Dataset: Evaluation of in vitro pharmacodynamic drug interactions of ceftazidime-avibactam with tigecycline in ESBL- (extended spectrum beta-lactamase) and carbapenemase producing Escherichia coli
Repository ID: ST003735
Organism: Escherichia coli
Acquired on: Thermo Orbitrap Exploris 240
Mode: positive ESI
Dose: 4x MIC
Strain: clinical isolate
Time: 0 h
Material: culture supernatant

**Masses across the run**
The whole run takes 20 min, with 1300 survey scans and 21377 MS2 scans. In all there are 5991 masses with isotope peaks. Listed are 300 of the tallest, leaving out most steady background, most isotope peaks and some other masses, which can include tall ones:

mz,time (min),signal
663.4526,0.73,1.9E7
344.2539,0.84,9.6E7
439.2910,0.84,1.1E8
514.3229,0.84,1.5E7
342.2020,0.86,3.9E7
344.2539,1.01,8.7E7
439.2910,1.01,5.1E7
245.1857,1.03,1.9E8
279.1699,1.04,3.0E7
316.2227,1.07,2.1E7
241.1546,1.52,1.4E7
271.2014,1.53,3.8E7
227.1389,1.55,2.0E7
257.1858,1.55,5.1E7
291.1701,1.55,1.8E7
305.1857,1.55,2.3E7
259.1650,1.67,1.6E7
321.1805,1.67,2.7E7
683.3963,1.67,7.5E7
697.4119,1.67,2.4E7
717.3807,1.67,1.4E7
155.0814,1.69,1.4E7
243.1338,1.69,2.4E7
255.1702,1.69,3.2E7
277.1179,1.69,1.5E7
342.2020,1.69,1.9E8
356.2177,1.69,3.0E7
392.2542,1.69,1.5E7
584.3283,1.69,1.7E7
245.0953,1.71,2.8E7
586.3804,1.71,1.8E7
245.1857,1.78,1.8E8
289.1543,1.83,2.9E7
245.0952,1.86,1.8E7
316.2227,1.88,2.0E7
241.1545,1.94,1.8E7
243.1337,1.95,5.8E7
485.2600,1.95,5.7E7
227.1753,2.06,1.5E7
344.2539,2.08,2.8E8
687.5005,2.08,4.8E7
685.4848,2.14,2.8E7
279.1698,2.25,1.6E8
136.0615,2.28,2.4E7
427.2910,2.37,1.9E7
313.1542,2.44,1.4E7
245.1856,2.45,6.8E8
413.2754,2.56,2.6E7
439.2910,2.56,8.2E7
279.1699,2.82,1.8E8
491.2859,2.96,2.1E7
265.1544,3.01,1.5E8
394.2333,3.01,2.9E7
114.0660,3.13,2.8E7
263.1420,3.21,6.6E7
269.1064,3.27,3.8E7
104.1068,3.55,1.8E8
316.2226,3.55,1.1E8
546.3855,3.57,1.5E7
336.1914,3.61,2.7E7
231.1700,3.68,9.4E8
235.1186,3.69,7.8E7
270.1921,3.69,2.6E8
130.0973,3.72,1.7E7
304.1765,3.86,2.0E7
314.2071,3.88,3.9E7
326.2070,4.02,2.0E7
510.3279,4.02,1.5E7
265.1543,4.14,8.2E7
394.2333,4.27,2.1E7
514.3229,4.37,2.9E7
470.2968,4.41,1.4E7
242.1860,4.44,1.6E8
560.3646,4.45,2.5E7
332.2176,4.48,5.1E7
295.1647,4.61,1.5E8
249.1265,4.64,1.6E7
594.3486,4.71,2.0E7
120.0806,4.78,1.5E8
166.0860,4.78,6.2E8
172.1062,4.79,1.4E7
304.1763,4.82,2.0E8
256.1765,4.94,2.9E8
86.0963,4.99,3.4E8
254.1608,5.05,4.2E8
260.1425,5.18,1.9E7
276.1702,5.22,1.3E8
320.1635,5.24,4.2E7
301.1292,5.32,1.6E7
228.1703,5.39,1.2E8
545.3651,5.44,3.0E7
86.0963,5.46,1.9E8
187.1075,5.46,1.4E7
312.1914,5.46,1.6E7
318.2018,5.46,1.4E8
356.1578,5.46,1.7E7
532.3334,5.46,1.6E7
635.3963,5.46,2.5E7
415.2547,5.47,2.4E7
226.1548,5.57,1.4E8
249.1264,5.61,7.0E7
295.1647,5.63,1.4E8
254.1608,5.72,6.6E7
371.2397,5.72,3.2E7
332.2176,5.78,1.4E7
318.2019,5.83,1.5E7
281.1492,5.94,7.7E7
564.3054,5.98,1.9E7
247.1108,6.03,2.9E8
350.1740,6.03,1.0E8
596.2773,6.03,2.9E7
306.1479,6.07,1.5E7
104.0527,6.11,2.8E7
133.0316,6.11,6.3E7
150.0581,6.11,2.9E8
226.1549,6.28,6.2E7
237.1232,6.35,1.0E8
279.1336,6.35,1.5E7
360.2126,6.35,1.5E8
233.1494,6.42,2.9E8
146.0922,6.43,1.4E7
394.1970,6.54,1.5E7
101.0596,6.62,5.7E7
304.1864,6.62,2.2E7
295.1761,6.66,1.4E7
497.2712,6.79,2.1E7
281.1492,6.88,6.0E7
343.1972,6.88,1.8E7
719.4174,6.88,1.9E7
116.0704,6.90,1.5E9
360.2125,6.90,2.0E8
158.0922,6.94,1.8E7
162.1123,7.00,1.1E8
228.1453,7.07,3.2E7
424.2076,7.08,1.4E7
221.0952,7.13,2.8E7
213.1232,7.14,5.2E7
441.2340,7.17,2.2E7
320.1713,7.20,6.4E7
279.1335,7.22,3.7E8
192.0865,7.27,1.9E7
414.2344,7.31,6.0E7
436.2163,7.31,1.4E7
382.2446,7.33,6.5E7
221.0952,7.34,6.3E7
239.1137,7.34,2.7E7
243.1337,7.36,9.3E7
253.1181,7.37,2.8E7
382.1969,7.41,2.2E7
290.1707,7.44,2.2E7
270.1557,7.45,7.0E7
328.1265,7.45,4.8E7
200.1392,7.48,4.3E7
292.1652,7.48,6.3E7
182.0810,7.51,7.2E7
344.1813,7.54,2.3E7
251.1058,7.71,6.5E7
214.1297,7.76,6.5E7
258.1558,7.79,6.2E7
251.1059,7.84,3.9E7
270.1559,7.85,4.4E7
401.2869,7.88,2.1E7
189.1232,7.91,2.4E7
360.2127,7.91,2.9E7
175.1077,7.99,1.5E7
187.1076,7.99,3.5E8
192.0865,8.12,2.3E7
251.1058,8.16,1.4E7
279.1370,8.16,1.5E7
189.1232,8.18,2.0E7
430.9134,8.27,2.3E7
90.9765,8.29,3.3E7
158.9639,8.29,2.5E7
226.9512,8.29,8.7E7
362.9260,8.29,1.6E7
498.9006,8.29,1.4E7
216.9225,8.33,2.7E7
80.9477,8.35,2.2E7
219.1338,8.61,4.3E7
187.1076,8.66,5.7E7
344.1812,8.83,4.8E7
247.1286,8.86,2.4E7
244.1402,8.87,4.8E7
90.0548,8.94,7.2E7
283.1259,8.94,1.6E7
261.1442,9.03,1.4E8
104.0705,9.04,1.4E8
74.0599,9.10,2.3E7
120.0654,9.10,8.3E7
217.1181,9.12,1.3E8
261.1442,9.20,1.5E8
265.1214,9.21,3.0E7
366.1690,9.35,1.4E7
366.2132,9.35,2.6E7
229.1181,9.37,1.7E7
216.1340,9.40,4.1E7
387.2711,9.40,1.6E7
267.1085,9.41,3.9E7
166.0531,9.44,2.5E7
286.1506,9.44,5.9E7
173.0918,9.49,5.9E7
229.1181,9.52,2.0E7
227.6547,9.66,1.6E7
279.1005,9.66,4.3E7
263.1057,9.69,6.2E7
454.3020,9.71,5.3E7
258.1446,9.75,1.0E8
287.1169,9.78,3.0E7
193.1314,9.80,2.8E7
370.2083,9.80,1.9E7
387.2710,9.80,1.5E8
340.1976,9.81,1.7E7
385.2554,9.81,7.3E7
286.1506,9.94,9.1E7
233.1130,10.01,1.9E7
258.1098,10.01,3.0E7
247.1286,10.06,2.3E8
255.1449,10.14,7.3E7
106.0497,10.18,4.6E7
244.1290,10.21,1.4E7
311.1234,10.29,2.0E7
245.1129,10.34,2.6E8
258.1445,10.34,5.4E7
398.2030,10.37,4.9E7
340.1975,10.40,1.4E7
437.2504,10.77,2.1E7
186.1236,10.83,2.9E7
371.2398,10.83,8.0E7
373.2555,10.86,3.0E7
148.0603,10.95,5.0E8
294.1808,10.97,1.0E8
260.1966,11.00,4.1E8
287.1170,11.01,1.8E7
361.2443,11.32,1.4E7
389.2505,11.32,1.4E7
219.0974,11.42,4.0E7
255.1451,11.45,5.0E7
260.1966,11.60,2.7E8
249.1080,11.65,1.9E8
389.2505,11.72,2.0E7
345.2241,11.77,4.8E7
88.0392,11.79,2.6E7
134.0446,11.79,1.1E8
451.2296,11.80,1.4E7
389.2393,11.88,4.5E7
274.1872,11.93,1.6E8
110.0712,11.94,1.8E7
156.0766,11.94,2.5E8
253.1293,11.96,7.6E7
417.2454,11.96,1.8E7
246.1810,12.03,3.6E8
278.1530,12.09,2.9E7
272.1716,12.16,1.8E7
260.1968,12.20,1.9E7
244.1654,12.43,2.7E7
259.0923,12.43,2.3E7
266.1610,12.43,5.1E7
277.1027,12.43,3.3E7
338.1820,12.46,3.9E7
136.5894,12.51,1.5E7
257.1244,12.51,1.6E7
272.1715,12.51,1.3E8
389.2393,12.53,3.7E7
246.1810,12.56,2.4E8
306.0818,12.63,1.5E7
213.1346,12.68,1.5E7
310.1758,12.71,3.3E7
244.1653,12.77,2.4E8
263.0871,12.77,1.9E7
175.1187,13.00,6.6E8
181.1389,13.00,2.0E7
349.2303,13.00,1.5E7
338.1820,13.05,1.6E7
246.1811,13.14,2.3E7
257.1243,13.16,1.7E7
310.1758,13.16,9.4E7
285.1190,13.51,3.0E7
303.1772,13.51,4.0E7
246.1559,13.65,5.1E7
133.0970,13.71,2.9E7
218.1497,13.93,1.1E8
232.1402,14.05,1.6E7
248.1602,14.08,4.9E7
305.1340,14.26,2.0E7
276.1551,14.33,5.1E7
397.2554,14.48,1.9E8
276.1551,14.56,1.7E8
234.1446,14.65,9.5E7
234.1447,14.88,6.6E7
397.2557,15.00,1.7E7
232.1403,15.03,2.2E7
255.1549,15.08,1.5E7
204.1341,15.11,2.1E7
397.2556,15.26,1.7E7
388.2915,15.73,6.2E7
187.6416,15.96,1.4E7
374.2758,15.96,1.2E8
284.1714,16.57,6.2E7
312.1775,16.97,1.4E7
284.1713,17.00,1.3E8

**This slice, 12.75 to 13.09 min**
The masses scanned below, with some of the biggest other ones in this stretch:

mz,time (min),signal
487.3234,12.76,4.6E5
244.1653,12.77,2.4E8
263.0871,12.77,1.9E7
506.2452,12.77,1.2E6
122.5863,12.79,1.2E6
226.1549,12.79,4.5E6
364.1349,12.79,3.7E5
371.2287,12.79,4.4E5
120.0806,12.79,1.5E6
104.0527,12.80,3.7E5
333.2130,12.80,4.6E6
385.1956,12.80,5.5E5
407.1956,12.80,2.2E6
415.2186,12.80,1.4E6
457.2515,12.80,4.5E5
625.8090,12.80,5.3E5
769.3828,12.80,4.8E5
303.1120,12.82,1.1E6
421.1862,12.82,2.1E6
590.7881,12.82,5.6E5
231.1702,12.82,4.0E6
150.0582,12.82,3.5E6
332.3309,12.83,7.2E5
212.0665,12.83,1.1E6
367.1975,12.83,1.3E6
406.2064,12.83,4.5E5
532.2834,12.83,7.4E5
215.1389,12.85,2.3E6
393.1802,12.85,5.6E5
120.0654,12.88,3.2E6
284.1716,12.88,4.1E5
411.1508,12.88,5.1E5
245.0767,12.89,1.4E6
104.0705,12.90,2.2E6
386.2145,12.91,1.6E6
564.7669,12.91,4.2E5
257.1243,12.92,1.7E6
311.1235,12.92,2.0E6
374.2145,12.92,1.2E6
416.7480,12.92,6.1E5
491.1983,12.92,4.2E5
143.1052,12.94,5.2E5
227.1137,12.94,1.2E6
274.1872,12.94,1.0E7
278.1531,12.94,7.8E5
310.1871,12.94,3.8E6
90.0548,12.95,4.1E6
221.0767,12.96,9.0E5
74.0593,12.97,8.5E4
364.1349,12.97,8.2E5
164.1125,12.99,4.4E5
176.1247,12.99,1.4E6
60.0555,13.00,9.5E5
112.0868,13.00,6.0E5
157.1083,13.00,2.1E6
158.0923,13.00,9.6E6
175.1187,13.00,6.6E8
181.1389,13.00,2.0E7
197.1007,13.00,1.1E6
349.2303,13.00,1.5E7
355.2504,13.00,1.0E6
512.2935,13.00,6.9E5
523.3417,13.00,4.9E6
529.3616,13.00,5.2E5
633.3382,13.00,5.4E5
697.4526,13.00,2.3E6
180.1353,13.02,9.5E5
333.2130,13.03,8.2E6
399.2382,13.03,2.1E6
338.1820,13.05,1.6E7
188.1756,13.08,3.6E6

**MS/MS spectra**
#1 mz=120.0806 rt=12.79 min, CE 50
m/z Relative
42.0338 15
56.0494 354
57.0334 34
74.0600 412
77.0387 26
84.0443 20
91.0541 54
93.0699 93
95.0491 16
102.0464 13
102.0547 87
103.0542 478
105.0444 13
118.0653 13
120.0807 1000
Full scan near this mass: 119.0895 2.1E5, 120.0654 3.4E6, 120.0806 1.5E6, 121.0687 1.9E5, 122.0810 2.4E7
Peaks explained: 103.0542 C8H7+, 56.0494 C3H6N+. Ion formula C8H10N+; adduct and structure open. Possibly formed in the source. (p = 1.00)

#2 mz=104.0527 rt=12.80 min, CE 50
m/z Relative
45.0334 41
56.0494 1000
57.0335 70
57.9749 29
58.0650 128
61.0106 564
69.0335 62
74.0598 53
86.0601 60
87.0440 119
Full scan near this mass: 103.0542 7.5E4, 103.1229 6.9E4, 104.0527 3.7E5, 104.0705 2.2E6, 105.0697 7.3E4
Fragments: 61.0106 C2H5S+, 56.0494 C3H6N+. Ion formula C4H10NS+; adduct and structure open. Possibly formed in the source. (p = 1.00)

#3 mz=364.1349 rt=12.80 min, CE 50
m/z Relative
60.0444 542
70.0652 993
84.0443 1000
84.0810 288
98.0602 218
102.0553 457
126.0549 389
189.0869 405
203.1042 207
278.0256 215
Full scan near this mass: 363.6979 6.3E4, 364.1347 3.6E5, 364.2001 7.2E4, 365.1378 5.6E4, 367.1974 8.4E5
Fragments: 84.0443 C4H6NO+, 70.0652 C4H8N+. Likely formula C13H21N3O9 ([M+H]+, ion C13H22N3O9+). (p = 0.84)

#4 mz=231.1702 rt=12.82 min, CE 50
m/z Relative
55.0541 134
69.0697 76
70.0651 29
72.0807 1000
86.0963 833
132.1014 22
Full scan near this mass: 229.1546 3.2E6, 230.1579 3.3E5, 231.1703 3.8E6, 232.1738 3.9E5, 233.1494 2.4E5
Assigned product ions: 86.0963 C5H12N+, 72.0807 C4H10N+. [M+H]+ of ValylIsoleucine (C11H22N2O3); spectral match. CCC(C)C(NC(=O)C(N)C(C)C)C(=O)O No standard was run, so an isomer is possible. Compound class: Organic acids and derivatives / Carboxylic acids and derivatives.

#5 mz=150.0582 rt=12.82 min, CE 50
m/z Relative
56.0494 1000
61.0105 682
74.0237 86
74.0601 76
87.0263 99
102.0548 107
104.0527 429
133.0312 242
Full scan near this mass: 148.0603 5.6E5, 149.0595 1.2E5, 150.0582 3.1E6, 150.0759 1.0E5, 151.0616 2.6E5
Assigned ions: 133.0312 C5H9O2S+, 104.0527 C4H10NS+, 61.0105 C2H5S+, 56.0494 C3H6N+. [M+H]+, C5H11NO2S, C(=O)(O)C(N)CCSC, Methionine [level 2]. Class: Organic acids and derivatives > Carboxylic acids and derivatives.

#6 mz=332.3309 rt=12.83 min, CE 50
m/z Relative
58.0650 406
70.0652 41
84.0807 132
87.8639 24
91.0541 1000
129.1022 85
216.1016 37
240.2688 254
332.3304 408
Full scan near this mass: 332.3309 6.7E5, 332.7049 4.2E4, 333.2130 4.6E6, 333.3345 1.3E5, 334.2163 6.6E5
Assigned ions: 240.2688 C16H34N+, 91.0541 C7H7+, 58.0650 C3H8N+. Ion formula C23H42N+; adduct and structure open. (p = 1.00) Class: Benzene and substituted derivatives.

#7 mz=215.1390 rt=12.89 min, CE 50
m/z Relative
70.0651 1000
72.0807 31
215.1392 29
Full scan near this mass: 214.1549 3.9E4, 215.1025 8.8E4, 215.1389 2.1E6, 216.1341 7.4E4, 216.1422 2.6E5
[M+H]+ of C10H18N2O3; probably H-Pro-Val-OH, CC(C)C(NC(=O)C1CCCN1)C(=O)O or a near isomer. (p = 0.78) Class: Carboxylic acids and derivatives.

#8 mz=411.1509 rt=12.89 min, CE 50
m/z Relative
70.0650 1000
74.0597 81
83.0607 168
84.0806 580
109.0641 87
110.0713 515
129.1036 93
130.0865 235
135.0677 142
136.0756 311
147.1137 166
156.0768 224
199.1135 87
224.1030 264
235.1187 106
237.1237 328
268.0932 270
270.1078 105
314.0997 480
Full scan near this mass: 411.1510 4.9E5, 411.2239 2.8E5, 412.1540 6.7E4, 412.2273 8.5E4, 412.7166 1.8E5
Formula candidates: C17H23N4O8+, score 0.69. If right, neutral C17H22N4O8, [M+H]+. Assuming C17H23N4O8+: assigned product ions: 268.0932 C11H14N3O5+, 237.1237 C12H17N2O3+, 136.0756 C8H10NO+, 110.0713 C5H8N3+, 84.0806 C5H10N+, 70.0650 C4H8N+. Mass differences fit C6H8O6 to 235.1187.

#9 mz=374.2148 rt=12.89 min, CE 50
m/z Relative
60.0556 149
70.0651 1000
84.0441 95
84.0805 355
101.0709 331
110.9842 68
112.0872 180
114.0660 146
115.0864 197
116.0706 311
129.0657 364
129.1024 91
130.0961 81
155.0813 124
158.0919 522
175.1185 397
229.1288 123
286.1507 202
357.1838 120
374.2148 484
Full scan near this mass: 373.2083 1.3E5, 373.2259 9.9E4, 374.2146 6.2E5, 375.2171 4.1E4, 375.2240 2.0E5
Likely formula C14H27N7O5 ([M+H]+, ion C14H28N7O5+). (p = 0.84) Class: Polypeptides.

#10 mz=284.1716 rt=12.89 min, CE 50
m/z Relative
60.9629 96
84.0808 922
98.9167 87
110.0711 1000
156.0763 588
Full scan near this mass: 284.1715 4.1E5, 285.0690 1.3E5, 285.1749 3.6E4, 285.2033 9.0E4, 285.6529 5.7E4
Peaks explained: 156.0763 C6H10N3O2+, 110.0711 C5H8N3+, 84.0808 C5H10N+. [M+H]+ of C12H21N5O3; probably lysylhistidine, NCCCCC(N)C(=O)NC(Cc1cnc[nH]1)C(=O)O or a near isomer. (p = 0.71) Class: Carboxylic acids and derivatives.

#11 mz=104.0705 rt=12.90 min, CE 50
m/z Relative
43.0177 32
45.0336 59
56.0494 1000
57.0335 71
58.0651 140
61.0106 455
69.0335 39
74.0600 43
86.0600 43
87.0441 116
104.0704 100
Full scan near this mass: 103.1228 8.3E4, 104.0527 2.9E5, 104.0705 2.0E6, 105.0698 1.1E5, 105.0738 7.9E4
Fragment formulas: 87.0441 C4H7O2+, 74.0600 C3H8NO+, 58.0651 C3H8N+, 57.0335 C3H5O+, 56.0494 C3H6N+, 45.0336 C2H5O+. Likely formula C4H9NO2 ([M+H]+, ion C4H10NO2+). (p = 0.86).
Chance of each structure for C4H9NO2 [M+H]+: (3-aminooxetan-3-yl)methanol, NC1(CO)COC1, p=0.11; not listed, p=0.89

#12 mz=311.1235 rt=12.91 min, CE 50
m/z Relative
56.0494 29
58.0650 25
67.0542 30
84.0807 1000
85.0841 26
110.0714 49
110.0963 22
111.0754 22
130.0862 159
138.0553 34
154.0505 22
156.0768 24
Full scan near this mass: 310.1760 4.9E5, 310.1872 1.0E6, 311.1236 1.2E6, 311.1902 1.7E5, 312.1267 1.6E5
Formula candidates: C14H19N2O6+, score 0.87. If right, neutral C14H18N2O6, [M+H]+. Assuming C14H19N2O6+: fragments: 130.0862 C6H12NO2+, 84.0807 C5H10N+.

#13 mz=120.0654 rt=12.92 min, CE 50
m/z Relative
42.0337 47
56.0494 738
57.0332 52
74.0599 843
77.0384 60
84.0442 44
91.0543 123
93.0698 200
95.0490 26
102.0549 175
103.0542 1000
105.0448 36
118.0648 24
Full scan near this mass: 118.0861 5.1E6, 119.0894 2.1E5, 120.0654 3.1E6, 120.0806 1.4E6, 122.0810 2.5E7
Assigned ions: 102.0549 C4H8NO2+, 84.0442 C4H6NO+, 74.0599 C3H8NO+, 57.0332 C3H5O+, 56.0494 C3H6N+, 42.0337 C2H4N+. Ion formula C4H10NO3+; adduct and structure open. (p = 1.00) Class: Carboxylic acids and derivatives.

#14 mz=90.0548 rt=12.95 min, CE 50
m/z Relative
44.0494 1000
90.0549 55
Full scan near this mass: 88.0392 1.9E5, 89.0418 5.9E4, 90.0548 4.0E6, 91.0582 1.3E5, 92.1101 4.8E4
[M+H]+ of C3H7NO2; best candidate, uncertain: Alanine, CC(N)C(=O)O. (p = 0.51). Class: Carboxylic acids and derivatives.
Chance of each structure for C3H7NO2 [M+H]+: Alanine, CC(N)C(=O)O, p=0.51; Sarcosine, CNCC(=O)O, p=0.13; not listed, p=0.36

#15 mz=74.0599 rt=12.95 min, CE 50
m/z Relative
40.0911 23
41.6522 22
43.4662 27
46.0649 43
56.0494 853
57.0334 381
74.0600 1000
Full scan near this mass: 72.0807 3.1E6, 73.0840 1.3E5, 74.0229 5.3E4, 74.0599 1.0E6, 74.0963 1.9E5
Assigned product ions: 57.0334 C3H5O+, 56.0494 C3H6N+, 46.0649 C2H8N+. Likely formula C3H7NO ([M+H]+, ion C3H8NO+). (p = 0.89).
Chance of each structure for C3H7NO [M+H]+: Aminoacetone, CC(=O)CN, p=0.39; Propanamide, CCC(N)=O, p=0.09; 2-aminoprop-2-en-1-ol, C=C(N)CO, p=0.03; not listed, p=0.49

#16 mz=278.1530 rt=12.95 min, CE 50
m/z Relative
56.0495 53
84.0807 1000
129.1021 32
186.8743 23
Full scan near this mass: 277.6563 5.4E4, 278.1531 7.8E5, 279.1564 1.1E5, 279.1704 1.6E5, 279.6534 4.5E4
Peaks explained: 84.0807 C5H10N+, 56.0495 C3H6N+. Tentatively Lys-Met, CSCCC(NC(=O)C(N)CCCCN)C(=O)O or a related isomer (C11H23N3O3S, [M+H]+). (p = 0.52). Class: Carboxylic acids and derivatives.
Chance of each structure for C11H23N3O3S [M+H]+: Lys-Met, CSCCC(NC(=O)C(N)CCCCN)C(=O)O, p=0.33; methionyllysine, CSCCC(N)C(=O)NC(CCCCN)C(=O)O, p=0.05; not listed, p=0.62

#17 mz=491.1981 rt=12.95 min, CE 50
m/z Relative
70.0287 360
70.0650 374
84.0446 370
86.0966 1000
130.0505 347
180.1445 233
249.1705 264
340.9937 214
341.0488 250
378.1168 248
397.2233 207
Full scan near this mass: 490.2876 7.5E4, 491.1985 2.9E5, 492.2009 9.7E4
Likely formula C19H30N4O11 ([M+H]+, ion C19H31N4O11+). (p = 0.92). Class: Polypeptides. This scan alone may not settle the call.
Chance of each structure for C19H30N4O11 [M+H]+: CC(C)CC(N)C(=O)NC(CC(=O)O)C(=O)NC(CC(=O)O)C(=O)NC(CCC(=O)O)C(=O)O (in silico), p=0.12; Asp-Leu-Glu-Asp, CC(C)CC(NC(=O)C(N)CC(=O)O)C(=O)NC(CCC(=O)O)C(=O)NC(CC(=O)O)C(=O)O, p=0.04; not listed, p=0.84

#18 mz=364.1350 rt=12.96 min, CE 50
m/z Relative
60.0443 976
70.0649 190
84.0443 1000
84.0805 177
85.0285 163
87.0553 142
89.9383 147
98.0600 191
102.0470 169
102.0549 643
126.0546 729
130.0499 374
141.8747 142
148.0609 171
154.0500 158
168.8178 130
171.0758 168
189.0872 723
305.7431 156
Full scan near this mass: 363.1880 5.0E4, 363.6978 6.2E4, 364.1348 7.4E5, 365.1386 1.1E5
Tentatively Ser-Glu-Glu, NC(CO)C(=O)NC(CCC(=O)O)C(=O)NC(CCC(=O)O)C(=O)O or a related isomer (C13H21N3O9, [M+H]+). (p = 0.63)

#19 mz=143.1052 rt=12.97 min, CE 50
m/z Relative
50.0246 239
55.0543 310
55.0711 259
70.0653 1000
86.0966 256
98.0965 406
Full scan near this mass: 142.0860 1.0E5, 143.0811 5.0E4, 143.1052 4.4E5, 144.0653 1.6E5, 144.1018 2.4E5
Small ions: 98.0965 C6H12N+, 86.0966 C5H12N+, 70.0653 C4H8N+, 55.0543 C4H7+.

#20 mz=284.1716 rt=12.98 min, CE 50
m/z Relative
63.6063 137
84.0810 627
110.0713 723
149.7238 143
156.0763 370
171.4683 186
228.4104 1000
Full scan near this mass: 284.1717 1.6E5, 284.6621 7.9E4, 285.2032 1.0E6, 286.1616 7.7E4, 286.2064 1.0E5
Peaks explained: 156.0763 C6H10N3O2+, 110.0713 C5H8N3+, 84.0810 C5H10N+. Ion formula C12H22N5O3+; adduct and structure open. (p = 1.00) Class: Carboxylic acids and derivatives.

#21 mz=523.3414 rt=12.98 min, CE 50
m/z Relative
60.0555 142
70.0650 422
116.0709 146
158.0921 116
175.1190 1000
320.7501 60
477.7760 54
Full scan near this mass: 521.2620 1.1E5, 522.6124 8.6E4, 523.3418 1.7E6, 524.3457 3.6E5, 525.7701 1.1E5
Formula candidates: C27H48N4O4P+, score 0.25. Small ions: 158.0921 C6H12N3O2+, 116.0709 C5H10NO2+, 70.0650 C4H8N+.

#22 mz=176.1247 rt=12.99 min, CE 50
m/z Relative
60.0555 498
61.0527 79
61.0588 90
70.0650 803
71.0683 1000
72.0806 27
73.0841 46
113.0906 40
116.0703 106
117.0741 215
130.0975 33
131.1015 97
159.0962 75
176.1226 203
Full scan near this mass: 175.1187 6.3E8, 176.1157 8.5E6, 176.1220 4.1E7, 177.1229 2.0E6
Small ions: 116.0703 C5H10NO2+.

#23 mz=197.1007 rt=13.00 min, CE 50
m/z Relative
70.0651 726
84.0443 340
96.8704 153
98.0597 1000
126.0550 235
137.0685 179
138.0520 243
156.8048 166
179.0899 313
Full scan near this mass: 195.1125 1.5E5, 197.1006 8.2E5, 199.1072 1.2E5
Assigned product ions: 98.0597 C5H8NO+, 84.0443 C4H6NO+, 70.0651 C4H8N+. [M+Na]+ of C6H14N4O2; best candidate, uncertain: Arginine, NC(N)=NCCCC(N)C(=O)O. (p = 0.55). Class: Carboxylic acids and derivatives.
Chance of each structure for C6H14N4O2 [M+Na]+: Arginine, NC(N)=NCCCC(N)C(=O)O, p=0.55; not listed, p=0.45

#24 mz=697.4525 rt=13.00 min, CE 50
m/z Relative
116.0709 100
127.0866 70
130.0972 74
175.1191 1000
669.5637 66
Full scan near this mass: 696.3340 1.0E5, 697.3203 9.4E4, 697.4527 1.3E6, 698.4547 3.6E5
Formula candidates: C39H61N4O7+, score 0.18. Small ions: 130.0972 C5H12N3O+, 127.0866 C6H11N2O+, 116.0709 C5H10NO2+.

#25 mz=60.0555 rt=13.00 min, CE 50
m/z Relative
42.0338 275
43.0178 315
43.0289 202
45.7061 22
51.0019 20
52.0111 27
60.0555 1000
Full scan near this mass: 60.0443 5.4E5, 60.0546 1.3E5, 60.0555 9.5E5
Ion formula CH6N3+; adduct and structure open.

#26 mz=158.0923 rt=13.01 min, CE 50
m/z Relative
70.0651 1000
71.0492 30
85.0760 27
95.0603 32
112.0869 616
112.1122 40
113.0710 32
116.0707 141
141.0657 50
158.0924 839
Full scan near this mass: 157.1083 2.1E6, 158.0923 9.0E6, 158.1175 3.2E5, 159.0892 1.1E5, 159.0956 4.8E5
Fragments: 112.0869 C5H10N3+, 70.0651 C4H8N+. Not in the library, but it fragments like Arginine (N=C(N)NCCCC(N)C(=O)O) offset by -17.0265 = -H3N. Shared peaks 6, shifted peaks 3. That gives C6H12N3O2+. The link is tentative.

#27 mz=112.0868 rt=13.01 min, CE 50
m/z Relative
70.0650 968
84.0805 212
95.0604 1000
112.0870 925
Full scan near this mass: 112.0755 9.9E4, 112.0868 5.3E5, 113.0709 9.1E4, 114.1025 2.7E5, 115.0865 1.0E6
Likely formula C5H9N3 ([M+H]+, ion C5H10N3+). (p = 0.84)

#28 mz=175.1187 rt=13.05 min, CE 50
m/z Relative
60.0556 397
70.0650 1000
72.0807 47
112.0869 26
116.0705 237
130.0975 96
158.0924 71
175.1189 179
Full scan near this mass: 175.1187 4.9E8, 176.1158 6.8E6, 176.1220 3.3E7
Appears at about the same time as scan 23, and the two masses fit one molecule, C6H14N4O2, as [M+Na]+ there and [M+H]+ here. Neutral losses: H3N (ammonia) to 158.0924. [M+H]+ of Arginine (C6H14N4O2); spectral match. N=C(N)NCCCC(N)C(=O)O. Compound class: Organic acids and derivatives > Carboxylic acids and derivatives.

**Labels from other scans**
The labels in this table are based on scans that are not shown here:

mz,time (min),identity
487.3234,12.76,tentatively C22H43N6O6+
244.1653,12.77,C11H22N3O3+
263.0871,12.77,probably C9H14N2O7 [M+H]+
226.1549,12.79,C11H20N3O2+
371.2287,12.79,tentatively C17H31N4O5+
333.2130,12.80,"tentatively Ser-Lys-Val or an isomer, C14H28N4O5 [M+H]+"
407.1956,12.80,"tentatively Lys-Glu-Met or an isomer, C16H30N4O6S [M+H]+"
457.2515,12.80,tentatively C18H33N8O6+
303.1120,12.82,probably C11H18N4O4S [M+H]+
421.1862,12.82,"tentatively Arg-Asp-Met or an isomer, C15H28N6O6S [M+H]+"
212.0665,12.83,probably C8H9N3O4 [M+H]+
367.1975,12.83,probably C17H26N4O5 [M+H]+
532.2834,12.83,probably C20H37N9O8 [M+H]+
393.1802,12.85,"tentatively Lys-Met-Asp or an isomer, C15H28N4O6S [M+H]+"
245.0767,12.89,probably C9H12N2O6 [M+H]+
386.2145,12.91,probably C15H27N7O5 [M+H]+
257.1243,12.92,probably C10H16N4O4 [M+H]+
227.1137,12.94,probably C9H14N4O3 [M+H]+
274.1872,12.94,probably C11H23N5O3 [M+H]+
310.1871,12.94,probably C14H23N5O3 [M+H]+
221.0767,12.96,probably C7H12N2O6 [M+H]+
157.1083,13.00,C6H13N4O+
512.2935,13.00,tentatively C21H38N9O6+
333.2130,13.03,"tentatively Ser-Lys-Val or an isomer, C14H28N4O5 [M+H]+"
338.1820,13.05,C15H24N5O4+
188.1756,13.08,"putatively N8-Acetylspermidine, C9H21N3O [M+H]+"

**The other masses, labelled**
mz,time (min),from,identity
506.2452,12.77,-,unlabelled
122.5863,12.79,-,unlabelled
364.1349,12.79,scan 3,probably C13H21N3O9 [M+H]+
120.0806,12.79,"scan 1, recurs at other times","C8H10N+ (perhaps background, or a peak's tail)"
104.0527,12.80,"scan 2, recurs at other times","C4H10NS+ (perhaps background, or a peak's tail)"
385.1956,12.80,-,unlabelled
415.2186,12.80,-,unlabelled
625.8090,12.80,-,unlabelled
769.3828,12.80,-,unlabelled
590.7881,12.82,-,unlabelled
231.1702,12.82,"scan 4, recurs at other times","putatively ValylIsoleucine or an isomer, C11H22N2O3 [M+H]+ (perhaps background, or a peak's tail)"
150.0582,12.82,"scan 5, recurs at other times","putatively Methionine, C5H11NO2S [M+H]+ (perhaps background, or a peak's tail)"
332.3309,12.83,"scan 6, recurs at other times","C23H42N+ (perhaps background, or a peak's tail)"
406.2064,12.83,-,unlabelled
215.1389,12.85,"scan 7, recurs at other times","likely H-Pro-Val-OH or an isomer, C10H18N2O3 [M+H]+ (perhaps background, or a peak's tail)"
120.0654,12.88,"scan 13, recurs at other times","C4H10NO3+ (perhaps background, or a peak's tail)"
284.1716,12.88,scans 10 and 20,"likely lysylhistidine or an isomer, C12H21N5O3 [M+H]+"
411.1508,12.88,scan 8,unlabelled
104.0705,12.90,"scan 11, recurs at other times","probably C4H9NO2 [M+H]+ (perhaps background, or a peak's tail)"
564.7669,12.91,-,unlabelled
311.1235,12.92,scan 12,unlabelled
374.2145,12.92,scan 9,probably C14H27N7O5 [M+H]+
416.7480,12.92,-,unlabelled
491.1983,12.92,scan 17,probably C19H30N4O11 [M+H]+
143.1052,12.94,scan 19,unlabelled
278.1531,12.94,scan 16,"tentatively Lys-Met or an isomer, C11H23N3O3S [M+H]+"
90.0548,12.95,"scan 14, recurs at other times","tentatively Alanine, C3H7NO2 [M+H]+ (perhaps background, or a peak's tail)"
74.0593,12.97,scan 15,probably C3H7NO [M+H]+
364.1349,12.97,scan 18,"tentatively Ser-Glu-Glu or an isomer, C13H21N3O9 [M+H]+"
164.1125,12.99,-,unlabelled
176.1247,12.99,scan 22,unlabelled
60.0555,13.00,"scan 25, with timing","CH6N3+, probably an in-source fragment of the molecule that gives 175.1187 (putatively Arginine)"
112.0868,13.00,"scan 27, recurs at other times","probably C5H9N3 [M+H]+ (perhaps background, or a peak's tail)"
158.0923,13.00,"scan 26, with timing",probably [M+H-NH3]+ of the molecule that gives 175.1187 (putatively Arginine)
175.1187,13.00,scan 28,"putatively Arginine, C6H14N4O2 [M+H]+"
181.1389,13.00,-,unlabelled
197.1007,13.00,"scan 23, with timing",probably [M+Na]+ of the molecule that gives 175.1187 (putatively Arginine)
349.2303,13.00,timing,probably [2M+H]+ of the molecule that gives 175.1187 (putatively Arginine)
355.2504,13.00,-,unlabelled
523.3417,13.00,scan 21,unlabelled
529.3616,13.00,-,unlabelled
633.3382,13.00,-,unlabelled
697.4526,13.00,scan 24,unlabelled
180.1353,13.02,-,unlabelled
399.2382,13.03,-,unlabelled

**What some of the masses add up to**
- At 13.00 min, 5 masses probably come from one molecule, putatively Arginine (C6H14N4O2): 175.1187 [M+H]+, 197.1007 [M+Na]+, 349.2303 [2M+H]+, 158.0923 [M+H-NH3]+ and 60.0555 fragment.